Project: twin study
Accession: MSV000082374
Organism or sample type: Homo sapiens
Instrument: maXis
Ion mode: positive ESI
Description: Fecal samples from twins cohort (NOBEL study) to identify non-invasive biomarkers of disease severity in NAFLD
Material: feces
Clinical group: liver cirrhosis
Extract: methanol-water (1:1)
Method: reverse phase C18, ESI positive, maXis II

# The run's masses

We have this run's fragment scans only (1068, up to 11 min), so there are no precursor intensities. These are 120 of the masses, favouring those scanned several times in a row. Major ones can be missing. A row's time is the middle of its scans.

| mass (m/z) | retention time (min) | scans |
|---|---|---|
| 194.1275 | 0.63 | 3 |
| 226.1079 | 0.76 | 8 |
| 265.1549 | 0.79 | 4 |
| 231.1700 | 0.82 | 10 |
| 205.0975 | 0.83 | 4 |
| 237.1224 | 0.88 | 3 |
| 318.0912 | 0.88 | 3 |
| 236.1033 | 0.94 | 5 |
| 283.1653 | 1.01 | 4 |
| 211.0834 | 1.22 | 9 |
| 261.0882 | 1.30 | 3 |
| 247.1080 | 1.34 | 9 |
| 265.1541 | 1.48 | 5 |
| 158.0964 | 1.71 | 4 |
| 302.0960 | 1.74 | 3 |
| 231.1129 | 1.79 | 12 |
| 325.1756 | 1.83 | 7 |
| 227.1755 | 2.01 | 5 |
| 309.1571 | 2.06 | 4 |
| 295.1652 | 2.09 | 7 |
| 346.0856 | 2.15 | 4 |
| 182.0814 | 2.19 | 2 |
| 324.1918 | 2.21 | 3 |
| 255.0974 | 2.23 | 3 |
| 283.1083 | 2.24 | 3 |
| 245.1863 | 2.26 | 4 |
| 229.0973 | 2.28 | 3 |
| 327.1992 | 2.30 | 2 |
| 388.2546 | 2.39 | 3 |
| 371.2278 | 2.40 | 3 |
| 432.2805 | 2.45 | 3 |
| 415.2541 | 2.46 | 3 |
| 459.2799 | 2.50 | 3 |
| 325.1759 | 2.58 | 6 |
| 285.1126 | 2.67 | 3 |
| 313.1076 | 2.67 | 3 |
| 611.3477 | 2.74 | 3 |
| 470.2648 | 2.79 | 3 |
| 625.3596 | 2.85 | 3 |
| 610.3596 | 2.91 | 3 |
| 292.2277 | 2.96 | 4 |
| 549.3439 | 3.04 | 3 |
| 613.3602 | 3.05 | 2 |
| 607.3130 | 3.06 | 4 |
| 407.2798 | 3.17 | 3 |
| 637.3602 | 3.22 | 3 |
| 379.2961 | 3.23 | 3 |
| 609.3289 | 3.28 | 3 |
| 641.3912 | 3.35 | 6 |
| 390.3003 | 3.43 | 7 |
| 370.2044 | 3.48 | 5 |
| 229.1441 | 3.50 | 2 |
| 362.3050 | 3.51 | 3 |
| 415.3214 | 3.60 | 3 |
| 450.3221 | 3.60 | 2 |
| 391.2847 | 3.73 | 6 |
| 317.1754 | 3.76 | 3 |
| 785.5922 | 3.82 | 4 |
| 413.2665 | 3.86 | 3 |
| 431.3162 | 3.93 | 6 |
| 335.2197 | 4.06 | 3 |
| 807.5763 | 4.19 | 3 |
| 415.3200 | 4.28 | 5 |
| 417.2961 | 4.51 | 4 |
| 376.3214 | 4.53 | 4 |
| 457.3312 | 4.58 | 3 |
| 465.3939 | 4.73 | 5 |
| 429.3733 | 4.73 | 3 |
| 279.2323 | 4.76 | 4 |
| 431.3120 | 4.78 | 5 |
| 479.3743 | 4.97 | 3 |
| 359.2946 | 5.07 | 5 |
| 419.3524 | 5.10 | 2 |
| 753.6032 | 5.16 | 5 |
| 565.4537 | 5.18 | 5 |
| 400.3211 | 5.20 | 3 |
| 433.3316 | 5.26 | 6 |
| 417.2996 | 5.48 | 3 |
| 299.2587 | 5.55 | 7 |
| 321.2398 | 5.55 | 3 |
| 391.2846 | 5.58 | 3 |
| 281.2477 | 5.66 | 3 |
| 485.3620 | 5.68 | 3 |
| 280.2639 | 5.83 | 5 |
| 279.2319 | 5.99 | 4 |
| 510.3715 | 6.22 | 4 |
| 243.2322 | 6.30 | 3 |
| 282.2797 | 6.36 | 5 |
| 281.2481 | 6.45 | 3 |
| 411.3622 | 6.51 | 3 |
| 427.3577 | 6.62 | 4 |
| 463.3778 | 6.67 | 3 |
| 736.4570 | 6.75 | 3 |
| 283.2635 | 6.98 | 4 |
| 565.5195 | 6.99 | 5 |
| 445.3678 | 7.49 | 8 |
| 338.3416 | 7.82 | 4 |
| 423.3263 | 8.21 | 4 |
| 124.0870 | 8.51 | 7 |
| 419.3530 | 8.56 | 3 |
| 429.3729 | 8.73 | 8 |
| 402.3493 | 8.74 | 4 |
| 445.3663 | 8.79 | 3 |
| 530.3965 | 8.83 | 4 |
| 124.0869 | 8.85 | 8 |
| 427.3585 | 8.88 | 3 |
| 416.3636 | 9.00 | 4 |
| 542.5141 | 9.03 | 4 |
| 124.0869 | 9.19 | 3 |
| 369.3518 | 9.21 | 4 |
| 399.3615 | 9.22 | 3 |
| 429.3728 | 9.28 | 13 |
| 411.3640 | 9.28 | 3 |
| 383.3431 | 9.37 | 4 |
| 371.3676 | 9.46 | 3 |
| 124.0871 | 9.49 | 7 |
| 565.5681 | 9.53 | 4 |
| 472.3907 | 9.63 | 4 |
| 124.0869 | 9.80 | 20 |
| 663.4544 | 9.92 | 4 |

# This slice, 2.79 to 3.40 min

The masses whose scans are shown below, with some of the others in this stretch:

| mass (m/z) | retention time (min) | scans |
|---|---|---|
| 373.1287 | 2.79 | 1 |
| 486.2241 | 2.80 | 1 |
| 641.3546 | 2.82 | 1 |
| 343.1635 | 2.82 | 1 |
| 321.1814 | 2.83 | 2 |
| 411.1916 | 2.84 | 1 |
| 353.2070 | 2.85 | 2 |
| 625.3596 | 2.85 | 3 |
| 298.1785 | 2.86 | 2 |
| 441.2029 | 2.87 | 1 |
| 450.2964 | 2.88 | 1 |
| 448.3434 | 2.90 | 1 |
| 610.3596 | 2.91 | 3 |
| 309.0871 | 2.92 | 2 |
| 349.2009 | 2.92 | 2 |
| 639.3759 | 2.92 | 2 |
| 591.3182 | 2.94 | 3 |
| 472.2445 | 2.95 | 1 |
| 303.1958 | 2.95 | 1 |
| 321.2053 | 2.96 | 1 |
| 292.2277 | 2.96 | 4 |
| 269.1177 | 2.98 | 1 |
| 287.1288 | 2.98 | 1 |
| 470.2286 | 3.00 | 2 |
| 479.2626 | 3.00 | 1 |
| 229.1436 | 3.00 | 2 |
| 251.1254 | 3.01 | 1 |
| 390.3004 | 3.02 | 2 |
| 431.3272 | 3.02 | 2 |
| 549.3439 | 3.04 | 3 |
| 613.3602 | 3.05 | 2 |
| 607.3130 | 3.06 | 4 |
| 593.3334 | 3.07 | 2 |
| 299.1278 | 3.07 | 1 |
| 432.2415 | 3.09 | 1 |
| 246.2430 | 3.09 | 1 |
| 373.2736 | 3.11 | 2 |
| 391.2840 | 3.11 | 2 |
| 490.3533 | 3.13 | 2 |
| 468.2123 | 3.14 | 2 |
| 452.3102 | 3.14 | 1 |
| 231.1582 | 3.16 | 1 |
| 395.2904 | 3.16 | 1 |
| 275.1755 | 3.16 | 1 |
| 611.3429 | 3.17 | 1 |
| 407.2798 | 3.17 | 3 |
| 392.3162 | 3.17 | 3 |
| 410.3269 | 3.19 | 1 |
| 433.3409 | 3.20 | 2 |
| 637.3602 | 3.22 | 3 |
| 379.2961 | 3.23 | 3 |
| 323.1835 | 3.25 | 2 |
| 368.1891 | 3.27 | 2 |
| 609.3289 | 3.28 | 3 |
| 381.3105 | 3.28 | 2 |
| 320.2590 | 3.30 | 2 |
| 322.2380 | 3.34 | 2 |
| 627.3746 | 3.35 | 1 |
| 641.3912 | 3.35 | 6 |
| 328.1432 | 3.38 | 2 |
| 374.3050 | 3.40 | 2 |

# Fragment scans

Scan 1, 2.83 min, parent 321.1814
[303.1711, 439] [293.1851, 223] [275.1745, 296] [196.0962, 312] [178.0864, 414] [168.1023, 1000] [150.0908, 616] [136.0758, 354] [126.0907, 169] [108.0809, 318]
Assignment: Composition C17H25N2O4+; not identified further.
Peak formulas, by exact mass:
- 108.0809: C7H10N+
- 126.0907: C7H12NO+
- 136.0758: C8H10NO+
- 150.0908: C9H12NO+
- 168.1023: C9H14NO2+
- 178.0864: C10H12NO2+
- 196.0962: C10H14NO3+
- 275.1745: C16H23N2O2+ (loss of CH2O2)
- 293.1851: C16H25N2O3+ (loss of CO)
- 303.1711: C17H23N2O3+ (loss of H2O)

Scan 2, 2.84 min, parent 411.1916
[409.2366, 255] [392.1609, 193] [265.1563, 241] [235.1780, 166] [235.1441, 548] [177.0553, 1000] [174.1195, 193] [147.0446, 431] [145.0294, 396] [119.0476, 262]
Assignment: C23H27N2O5+; most likely C23H26N2O5 as [M+H]+. No structure assigned.

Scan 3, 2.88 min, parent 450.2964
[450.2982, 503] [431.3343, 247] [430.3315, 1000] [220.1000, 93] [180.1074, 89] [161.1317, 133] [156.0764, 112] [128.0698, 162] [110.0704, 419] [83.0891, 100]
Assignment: Tentative composition C24H40N3O5+. This scan alone may not settle the call. Much of the strong signal is not assigned to this ion.

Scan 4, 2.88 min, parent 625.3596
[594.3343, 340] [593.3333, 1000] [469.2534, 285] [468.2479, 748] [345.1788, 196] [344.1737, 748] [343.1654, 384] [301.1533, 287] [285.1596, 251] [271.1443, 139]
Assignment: C34H49N4O7+; most likely C34H48N4O7 as [M+H]+. No structure assigned. Class: Tetrapyrroles and derivatives.
Peak formulas, by exact mass:
- 271.1443: C16H19N2O2+
- 285.1596: C17H21N2O2+
- 301.1533: C14H23NO6+•
- 343.1654: C19H23N2O4+
- 344.1737: C19H24N2O4+•
- 468.2479: C26H34N3O5+
- 593.3333: C33H45N4O6+ (loss of CH4O)

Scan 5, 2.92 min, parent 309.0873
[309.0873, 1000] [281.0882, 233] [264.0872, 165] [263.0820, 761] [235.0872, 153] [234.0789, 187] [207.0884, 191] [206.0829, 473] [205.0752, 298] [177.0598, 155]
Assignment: Composition C17H13N2O4+; not identified further.

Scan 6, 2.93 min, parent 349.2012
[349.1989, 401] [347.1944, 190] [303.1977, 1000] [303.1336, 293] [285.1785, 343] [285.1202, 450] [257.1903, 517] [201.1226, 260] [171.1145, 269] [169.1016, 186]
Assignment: C20H29O5+; most likely C20H28O5 as [M+H]+. No structure assigned. Much of the strong signal is not assigned to this ion.

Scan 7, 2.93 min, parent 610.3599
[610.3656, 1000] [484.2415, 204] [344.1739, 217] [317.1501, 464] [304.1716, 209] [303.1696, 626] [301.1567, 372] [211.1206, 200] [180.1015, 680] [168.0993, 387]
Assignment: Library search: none. Formula: undetermined.

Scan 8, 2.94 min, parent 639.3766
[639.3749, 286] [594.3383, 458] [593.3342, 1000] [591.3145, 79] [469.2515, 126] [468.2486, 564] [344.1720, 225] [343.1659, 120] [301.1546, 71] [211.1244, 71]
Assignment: C35H51N4O7+; most likely C35H50N4O7 as [M+H]+. No structure assigned. Class: Tetrapyrroles and derivatives.
Peak formulas, by exact mass:
- 301.1546: C17H21N2O3+
- 343.1659: C19H23N2O4+
- 344.1720: C16H26NO7+
- 468.2486: C26H34N3O5+
- 593.3342: C33H45N4O6+ (loss of C2H6O)
- 639.3749: C35H51N4O7+ precursor

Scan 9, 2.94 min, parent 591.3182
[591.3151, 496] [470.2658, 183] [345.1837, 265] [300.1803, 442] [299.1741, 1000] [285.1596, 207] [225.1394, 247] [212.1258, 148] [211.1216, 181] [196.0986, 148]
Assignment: Tentative composition C33H43N4O6+.
Peak formulas, by exact mass:
- 225.1394: C15H17N2+
- 285.1596: C17H21N2O2+
- 299.1741: C15H25NO5+•
- 470.2658: C26H36N3O5+
- 591.3151: C33H43N4O6+ precursor

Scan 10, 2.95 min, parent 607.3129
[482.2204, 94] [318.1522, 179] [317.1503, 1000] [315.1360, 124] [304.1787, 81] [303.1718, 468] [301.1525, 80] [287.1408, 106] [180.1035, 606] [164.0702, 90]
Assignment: Tentative composition C33H43N4O7+. This scan alone may not settle the call.
Peak formulas, by exact mass:
- 164.0702: C9H10NO2+
- 287.1408: C19H17N3+•
- 303.1718: C17H23N2O3+
- 315.1360: C20H17N3O+•
- 317.1503: C17H21N2O4+

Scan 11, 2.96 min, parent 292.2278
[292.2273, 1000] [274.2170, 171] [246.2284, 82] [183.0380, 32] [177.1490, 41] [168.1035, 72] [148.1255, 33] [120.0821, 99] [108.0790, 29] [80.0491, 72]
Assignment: Tentative composition C18H30NO2+.

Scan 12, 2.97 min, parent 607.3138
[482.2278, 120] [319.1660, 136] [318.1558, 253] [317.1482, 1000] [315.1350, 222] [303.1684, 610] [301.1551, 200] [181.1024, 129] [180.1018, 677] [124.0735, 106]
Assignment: C33H43N4O7+; most likely C33H42N4O7 as [M+H]+. No structure assigned. Class: Tetrapyrroles and derivatives.
Peak formulas, by exact mass:
- 124.0735: C5H8N4+•
- 180.1018: C10H14NO2+
- 301.1551: C17H21N2O3+
- 315.1350: C17H19N2O4+
- 317.1482: C14H23NO7+•
- 318.1558: C14H24NO7+
- 319.1660: C17H23N2O4+
- 482.2278: C26H32N3O6+

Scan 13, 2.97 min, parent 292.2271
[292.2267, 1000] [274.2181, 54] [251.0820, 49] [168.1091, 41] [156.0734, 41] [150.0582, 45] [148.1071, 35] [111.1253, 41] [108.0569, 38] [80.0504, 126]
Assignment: Composition C18H30NO2+; not identified further.

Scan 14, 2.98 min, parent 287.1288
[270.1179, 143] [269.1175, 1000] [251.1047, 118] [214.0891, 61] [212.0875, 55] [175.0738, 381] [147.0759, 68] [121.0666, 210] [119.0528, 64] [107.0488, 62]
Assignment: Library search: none. Formula: undetermined. Losses from the precursor: H2O to 269.1175.

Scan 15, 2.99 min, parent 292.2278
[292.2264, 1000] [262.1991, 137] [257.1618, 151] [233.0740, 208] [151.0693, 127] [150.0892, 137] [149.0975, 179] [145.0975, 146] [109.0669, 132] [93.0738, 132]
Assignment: Tentative composition C18H30NO2+.

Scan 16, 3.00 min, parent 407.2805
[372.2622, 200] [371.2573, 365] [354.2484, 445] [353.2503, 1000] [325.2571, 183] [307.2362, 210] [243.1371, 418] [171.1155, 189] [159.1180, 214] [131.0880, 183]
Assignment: Composition C24H39O5+; not identified further. Much of the strong signal is not assigned to this ion.

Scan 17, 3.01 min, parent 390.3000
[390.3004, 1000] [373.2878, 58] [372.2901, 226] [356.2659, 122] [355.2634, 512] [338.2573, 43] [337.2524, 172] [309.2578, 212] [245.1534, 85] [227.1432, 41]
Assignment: Composition C24H40NO3+; not identified further. Class: Steroids and steroid derivatives.
Peak formulas, by exact mass:
- 245.1534: C16H21O2+
- 309.2578: C23H33+
- 337.2524: C24H33O+ (loss of 2 H2O + NH3)
- 355.2634: C24H35O2+ (loss of H2O + NH3)
- 372.2901: C24H38NO2+ (loss of H2O)
- 390.3004: C24H40NO3+ precursor

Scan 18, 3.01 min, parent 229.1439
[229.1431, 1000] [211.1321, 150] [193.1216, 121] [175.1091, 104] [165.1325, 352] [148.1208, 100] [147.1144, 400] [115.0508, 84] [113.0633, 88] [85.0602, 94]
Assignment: Tentative composition C12H21O4+.

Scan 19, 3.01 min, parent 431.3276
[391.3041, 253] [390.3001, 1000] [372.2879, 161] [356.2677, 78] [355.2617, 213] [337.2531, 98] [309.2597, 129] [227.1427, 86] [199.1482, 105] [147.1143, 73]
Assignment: Tentative composition C26H43N2O3+. This ion alone may not settle the call.
Peak formulas, by exact mass:
- 199.1482: C15H19+
- 227.1427: C16H19O+
- 337.2531: C24H33O+
- 390.3001: C24H40NO3+ (loss of C2H3N)

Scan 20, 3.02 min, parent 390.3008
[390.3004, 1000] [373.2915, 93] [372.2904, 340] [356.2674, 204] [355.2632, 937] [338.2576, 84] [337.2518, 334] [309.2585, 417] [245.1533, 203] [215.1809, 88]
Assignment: C24H40NO3+; most likely C24H39NO3 as [M+H]+. No structure assigned. Class: Steroids and steroid derivatives.
Peak formulas, by exact mass:
- 245.1533: C16H21O2+
- 309.2585: C23H33+
- 337.2518: C24H33O+ (loss of 2 H2O + NH3)
- 355.2632: C24H35O2+ (loss of H2O + NH3)
- 372.2904: C24H38NO2+ (loss of H2O)
- 390.3004: C24H40NO3+ precursor

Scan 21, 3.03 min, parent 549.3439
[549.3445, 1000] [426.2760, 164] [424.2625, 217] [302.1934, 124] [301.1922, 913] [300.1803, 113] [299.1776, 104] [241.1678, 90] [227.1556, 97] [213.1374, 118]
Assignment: Tentative composition C32H45N4O4+.
Peak formulas, by exact mass:
- 300.1803: C13H24N4O4+•
- 301.1922: C18H25N2O2+
- 424.2625: C30H34NO+
- 426.2760: C25H36N3O3+
- 549.3445: C32H45N4O4+ precursor

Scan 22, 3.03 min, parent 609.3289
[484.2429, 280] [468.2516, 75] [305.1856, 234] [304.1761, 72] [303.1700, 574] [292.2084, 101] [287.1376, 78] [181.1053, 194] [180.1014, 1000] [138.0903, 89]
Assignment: Tentative composition C33H45N4O7+. Class: Tetrapyrroles and derivatives.
Peak formulas, by exact mass:
- 180.1014: C10H14NO2+
- 303.1700: C17H23N2O3+
- 305.1856: C17H25N2O3+
- 484.2429: C26H34N3O6+
Structure candidates for C33H44N4O7 [M+H]+, most likely first:
- CCC1C(=O)NC(Cc2[nH]c(Cc3[nH]c(C=C4NC(=O)C(C)C4CC)c(C)c3CCC(=O)O)c(CCC(=O)O)c2C)C1=CO: 0.04
- CCC1=C(C)C(O)(Cc2[nH]c(Cc3[nH]c(C=C4NC(=O)C(C)C4CC)c(C)c3CCC(=O)O)c(CCC(=O)O)c2C)NC1=O: 0.04
- CC=C1C(=O)NC(Cc2[nH]c(Cc3[nH]c(=CC4NC(=O)C(C)C4CC)c(=CO)c3CCC(=O)O)c(CCC(=O)O)c2C)C1C: 0.03
- something else: 0.89

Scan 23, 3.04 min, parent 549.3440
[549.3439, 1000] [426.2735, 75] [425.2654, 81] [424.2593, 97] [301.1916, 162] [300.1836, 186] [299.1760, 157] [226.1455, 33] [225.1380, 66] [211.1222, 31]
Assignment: C32H45N4O4+; most likely C32H44N4O4 as [M+H]+. No structure assigned. Class: Tetrapyrroles and derivatives. This scan alone may not settle the call.
Peak formulas, by exact mass:
- 211.1222: C14H15N2+
- 225.1380: C15H17N2+
- 299.1760: C18H23N2O2+
- 300.1836: C18H24N2O2+•
- 301.1916: C18H25N2O2+
- 424.2593: C25H34N3O3+
- 426.2735: C25H36N3O3+
- 549.3439: C32H45N4O4+ precursor

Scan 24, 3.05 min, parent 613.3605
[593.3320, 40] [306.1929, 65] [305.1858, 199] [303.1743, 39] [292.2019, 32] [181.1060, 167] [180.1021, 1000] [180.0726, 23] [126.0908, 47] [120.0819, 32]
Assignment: Tentative composition C33H49N4O7+.
Peak formulas, by exact mass:
- 126.0908: C7H12NO+
- 180.1021: C10H14NO2+
- 305.1858: C17H25N2O3+

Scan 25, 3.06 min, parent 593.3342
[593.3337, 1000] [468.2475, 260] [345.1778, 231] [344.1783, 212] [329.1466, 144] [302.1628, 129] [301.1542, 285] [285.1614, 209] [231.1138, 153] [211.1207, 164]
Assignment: C33H45N4O6+; most likely C33H44N4O6 as [M+H]+. No structure assigned. Class: Tetrapyrroles and derivatives.
Peak formulas, by exact mass:
- 211.1207: C11H17NO3+•
- 231.1138: C13H15N2O2+
- 301.1542: C17H21N2O3+
- 302.1628: C17H22N2O3+•
- 329.1466: C13H21N4O6+
- 344.1783: C24H24O2+•
- 345.1778: C14H25N4O6+
- 468.2475: C26H34N3O5+
- 593.3337: C33H45N4O6+ precursor
Structure candidates for C33H44N4O6 [M+H]+, most likely first:
- Urobilinogen, CCC1=C(C)C(Cc2[nH]c(Cc3[nH]c(CC4NC(=O)C(C)=C4CC)c(C)c3CCC(=O)O)c(CCC(=O)O)c2C)NC1=O: 0.47
- something else: 0.53

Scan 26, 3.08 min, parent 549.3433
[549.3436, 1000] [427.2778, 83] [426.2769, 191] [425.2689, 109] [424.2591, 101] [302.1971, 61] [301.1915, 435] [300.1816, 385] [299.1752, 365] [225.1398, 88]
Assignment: C32H45N4O4+; most likely C32H44N4O4 as [M+H]+. No structure assigned. Class: Tetrapyrroles and derivatives.
Peak formulas, by exact mass:
- 225.1398: C15H17N2+
- 299.1752: C18H23N2O2+
- 301.1915: C18H25N2O2+
- 424.2591: C25H34N3O3+
- 425.2689: C27H37O4+
- 549.3436: C32H45N4O4+ precursor

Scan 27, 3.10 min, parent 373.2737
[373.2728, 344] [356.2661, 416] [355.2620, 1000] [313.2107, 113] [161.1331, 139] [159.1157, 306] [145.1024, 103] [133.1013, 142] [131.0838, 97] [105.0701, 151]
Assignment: Composition C24H37O3+; not identified further. Class: Steroids and steroid derivatives.
Peak formulas, by exact mass:
- 105.0701: C8H9+
- 133.1013: C10H13+
- 161.1331: C12H17+
- 355.2620: C24H35O2+ (loss of H2O)
- 373.2728: C24H37O3+ precursor

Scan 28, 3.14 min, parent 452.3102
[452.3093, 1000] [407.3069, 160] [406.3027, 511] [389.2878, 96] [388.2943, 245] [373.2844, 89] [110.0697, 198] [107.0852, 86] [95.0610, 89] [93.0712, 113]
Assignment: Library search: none. Formula: undetermined. Losses from the precursor: CH2O2 + H2O to 388.2943. Small ions: 107.0852 C8H11+, 95.0610 C5H7N2+.

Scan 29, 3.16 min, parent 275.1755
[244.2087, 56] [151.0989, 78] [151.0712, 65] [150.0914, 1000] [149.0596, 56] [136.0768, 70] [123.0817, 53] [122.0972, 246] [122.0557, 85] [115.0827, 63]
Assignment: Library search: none. Formula candidates: C16H23N2O2+, score 0.43. Small ions: 150.0914 C9H12NO+, 122.0972 C8H12N+.

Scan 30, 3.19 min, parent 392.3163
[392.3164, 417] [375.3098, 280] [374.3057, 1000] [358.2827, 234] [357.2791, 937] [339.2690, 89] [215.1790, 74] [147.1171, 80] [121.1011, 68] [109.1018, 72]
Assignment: Composition C24H42NO3+; not identified further. Class: Steroids and steroid derivatives.
Peak formulas, by exact mass:
- 109.1018: C8H13+
- 121.1011: C9H13+
- 147.1171: C11H15+
- 215.1790: C16H23+
- 339.2690: C24H35O+ (loss of 2 H2O + NH3)
- 357.2791: C24H37O2+ (loss of H2O + NH3)
- 374.3057: C24H40NO2+ (loss of H2O)
- 392.3164: C24H42NO3+ precursor

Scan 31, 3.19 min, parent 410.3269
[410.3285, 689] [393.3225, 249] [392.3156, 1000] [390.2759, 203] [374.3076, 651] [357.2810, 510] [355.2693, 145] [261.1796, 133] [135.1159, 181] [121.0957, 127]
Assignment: Composition C24H44NO4+; not identified further.

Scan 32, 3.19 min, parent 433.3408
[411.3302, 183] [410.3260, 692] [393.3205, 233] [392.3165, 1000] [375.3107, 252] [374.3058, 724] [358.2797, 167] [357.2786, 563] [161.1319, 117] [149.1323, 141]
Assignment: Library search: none. Formula: undetermined. Small ions: 161.1319 C12H17+, 149.1323 C11H17+.

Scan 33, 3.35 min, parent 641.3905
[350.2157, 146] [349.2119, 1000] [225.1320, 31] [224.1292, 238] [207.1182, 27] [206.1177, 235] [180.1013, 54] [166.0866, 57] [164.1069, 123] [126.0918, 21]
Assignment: C35H53N4O7+; most likely C35H52N4O7 as [M+H]+. No structure assigned. Class: Tetrapyrroles and derivatives.
Peak formulas, by exact mass:
- 164.1069: C10H14NO+
- 166.0866: C9H12NO2+
- 180.1013: C10H14NO2+
- 206.1177: C12H16NO2+
- 224.1292: C12H18NO3+
- 349.2119: C19H29N2O4+

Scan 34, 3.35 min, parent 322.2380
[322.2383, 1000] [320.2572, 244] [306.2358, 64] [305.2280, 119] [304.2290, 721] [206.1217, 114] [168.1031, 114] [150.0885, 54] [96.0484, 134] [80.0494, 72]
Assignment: Composition C19H32NO3+; not identified further.

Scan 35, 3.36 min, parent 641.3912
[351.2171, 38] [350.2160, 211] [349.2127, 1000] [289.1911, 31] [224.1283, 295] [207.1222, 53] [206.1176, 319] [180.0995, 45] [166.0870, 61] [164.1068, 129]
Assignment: C35H53N4O7+; most likely C35H52N4O7 as [M+H]+. No structure assigned. Class: Tetrapyrroles and derivatives.
Peak formulas, by exact mass:
- 164.1068: C10H14NO+
- 166.0870: C9H12NO2+
- 206.1176: C12H16NO2+
- 224.1283: C12H18NO3+
- 349.2127: C19H29N2O4+

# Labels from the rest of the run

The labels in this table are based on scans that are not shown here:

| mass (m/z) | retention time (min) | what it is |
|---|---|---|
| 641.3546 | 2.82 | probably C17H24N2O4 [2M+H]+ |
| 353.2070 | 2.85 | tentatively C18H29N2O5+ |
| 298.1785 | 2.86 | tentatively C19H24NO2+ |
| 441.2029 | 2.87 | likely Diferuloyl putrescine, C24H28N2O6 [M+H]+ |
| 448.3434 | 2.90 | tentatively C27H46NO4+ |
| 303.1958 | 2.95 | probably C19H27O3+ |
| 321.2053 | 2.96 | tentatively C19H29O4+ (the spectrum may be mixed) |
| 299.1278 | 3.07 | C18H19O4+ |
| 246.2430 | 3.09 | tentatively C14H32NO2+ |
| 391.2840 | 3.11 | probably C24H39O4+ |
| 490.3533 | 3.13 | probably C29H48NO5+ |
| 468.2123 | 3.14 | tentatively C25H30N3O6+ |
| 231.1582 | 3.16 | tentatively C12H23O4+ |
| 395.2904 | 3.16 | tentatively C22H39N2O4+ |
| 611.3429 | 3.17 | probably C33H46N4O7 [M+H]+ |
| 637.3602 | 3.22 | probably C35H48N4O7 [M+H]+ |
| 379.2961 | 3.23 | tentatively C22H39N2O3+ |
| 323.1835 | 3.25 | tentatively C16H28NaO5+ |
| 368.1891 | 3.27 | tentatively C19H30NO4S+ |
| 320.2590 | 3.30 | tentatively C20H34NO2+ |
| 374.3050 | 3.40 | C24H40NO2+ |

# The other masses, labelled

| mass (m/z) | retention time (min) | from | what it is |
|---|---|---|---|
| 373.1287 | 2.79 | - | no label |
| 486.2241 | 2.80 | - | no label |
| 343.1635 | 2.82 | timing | probably [M+Na]+ of the molecule that gives 641.3546 (C17H24N2O4) |
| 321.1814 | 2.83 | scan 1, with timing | probably [M+H]+ of the molecule that gives 641.3546 (C17H24N2O4) |
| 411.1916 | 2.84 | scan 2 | probably C23H26N2O5 [M+H]+ |
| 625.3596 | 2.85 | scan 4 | probably C34H48N4O7 [M+H]+ |
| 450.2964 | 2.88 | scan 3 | tentatively C24H40N3O5+ (the spectrum may be mixed) |
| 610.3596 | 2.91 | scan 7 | no label |
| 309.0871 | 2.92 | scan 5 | probably C17H13N2O4+ |
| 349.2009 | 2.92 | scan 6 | probably C20H28O5 [M+H]+ (the spectrum may be mixed) |
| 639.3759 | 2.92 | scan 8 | probably C35H50N4O7 [M+H]+ |
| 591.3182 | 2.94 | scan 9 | tentatively C33H43N4O6+ |
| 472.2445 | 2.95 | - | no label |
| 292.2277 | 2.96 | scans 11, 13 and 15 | tentatively C18H30NO2+ |
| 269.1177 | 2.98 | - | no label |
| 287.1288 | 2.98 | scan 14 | no label |
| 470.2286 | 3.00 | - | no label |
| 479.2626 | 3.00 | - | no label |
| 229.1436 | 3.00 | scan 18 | tentatively C12H21O4+ |
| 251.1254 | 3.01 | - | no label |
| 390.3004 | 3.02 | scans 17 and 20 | probably C24H39NO3 [M+H]+ |
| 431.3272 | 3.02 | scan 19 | tentatively C26H43N2O3+ |
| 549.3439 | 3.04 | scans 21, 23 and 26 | probably C32H44N4O4 [M+H]+ |
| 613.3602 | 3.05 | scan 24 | tentatively C33H49N4O7+ |
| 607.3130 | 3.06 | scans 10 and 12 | probably C33H42N4O7 [M+H]+ |
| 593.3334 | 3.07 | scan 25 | probably C33H44N4O6 [M+H]+ |
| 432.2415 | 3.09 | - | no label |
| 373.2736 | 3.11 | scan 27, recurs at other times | C24H37O3+ (perhaps background, or a peak's tail) |
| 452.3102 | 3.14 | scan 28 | no label |
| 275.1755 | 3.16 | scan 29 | no label |
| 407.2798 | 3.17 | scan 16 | probably C24H39O5+ (the spectrum may be mixed) |
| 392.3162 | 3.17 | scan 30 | C24H42NO3+ |
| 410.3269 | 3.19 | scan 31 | probably C24H44NO4+ |
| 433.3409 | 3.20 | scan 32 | no label |
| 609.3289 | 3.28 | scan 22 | tentatively C33H45N4O7+ |
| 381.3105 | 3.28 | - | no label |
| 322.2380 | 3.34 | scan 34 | probably C19H32NO3+ |
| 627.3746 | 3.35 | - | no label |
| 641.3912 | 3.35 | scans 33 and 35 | probably C35H52N4O7 [M+H]+ |
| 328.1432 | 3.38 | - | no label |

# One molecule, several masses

- At 2.82 min, 3 masses probably come from one molecule, C17H24N2O4: 641.3546 [2M+H]+, 321.1814 [M+H]+ and 343.1635 [M+Na]+.